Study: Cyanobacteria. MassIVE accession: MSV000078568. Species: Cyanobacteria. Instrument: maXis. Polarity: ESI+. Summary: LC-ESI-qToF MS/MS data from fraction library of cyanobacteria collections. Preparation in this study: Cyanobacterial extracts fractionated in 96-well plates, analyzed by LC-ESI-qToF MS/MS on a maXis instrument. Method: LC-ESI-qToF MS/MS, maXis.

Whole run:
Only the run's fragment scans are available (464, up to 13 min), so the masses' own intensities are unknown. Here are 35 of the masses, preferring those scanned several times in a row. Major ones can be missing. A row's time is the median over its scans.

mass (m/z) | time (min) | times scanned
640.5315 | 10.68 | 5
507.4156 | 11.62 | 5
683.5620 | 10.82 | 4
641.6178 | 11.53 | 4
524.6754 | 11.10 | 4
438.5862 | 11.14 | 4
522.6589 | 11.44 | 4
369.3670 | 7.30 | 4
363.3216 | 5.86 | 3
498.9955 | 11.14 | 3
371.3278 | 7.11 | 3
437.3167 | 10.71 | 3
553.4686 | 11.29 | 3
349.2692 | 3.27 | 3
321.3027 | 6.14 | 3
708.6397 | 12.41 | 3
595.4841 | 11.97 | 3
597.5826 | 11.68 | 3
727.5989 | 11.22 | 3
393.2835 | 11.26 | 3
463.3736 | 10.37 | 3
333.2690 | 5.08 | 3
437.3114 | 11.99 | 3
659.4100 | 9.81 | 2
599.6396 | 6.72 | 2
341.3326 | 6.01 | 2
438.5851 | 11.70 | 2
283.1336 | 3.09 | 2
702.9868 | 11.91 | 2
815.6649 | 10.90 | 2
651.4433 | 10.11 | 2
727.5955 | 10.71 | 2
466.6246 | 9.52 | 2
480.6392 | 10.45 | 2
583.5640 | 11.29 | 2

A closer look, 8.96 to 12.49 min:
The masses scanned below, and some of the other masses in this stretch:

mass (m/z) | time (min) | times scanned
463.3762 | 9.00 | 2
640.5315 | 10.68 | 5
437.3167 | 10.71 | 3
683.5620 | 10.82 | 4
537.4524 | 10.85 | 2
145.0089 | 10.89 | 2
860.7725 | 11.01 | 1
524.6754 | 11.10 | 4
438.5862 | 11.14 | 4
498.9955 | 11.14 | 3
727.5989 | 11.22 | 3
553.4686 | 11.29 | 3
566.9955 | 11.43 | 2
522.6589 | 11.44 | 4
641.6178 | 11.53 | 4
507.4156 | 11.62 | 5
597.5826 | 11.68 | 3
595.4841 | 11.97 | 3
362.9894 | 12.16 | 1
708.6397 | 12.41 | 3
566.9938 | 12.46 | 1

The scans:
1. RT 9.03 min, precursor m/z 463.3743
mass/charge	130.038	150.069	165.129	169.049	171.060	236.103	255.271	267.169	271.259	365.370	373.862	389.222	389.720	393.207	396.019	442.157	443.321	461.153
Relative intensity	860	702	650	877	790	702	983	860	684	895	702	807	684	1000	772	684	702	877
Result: Best ion formula, uncertain: C29H51O4+. This scan alone may not settle the call. Some main peaks are unassigned, so the spectrum may be mixed.

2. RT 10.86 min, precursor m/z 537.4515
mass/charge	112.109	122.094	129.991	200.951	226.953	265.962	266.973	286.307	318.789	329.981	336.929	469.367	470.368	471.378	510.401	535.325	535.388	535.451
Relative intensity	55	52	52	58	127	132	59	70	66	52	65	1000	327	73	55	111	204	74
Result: Best ion formula, uncertain: C33H61O5+. This scan alone may not settle the call. Some main peaks are unassigned, so the spectrum may be mixed.

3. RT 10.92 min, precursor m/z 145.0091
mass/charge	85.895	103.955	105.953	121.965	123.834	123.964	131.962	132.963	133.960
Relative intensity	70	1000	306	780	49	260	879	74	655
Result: Likely inorganic or metal-containing ion. (p = 0.80)

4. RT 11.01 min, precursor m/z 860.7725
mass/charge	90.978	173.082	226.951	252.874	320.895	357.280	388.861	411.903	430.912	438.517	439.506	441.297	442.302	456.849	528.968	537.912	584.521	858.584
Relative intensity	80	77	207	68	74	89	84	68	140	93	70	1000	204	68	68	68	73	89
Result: Best ion formula, uncertain: C54H102NO6+.
Assigned peaks: 173.082 C8H13O4+; 357.280 C24H37O2+; 441.297 C28H41O4+; 584.521 C35H70NO5+

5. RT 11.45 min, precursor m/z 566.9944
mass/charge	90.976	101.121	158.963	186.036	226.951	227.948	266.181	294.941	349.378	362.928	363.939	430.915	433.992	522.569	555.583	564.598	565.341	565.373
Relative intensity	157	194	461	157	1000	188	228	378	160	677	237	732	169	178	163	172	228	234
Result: Likely inorganic or metal-containing ion. This scan alone may not settle the call. (p = 0.78)

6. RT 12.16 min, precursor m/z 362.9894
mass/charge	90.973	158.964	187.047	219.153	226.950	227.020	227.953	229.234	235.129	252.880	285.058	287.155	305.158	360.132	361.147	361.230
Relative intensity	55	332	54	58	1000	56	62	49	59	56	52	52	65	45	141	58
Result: Likely inorganic or metal-containing ion. (p = 0.80)

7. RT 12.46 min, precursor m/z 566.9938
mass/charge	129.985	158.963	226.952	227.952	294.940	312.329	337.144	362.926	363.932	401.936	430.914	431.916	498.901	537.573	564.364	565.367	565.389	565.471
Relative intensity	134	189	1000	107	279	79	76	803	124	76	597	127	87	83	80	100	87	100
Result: Likely inorganic or metal-containing ion. (p = 0.80)

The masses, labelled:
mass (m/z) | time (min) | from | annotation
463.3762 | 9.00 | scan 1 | tentatively C29H51O4+ (the spectrum may be mixed)
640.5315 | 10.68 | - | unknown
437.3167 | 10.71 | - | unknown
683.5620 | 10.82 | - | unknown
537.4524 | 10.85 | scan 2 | tentatively C33H61O5+ (the spectrum may be mixed)
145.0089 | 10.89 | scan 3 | probably an inorganic or metal-containing ion
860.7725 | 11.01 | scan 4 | tentatively C54H102NO6+
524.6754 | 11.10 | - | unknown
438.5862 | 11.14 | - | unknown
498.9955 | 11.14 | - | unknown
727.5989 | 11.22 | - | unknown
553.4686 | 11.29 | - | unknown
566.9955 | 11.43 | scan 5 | probably an inorganic or metal-containing ion
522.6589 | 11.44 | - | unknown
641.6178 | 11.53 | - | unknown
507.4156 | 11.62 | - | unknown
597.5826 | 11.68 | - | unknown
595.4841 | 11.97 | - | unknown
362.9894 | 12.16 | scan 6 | probably an inorganic or metal-containing ion
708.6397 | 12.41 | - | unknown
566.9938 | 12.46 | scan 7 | probably an inorganic or metal-containing ion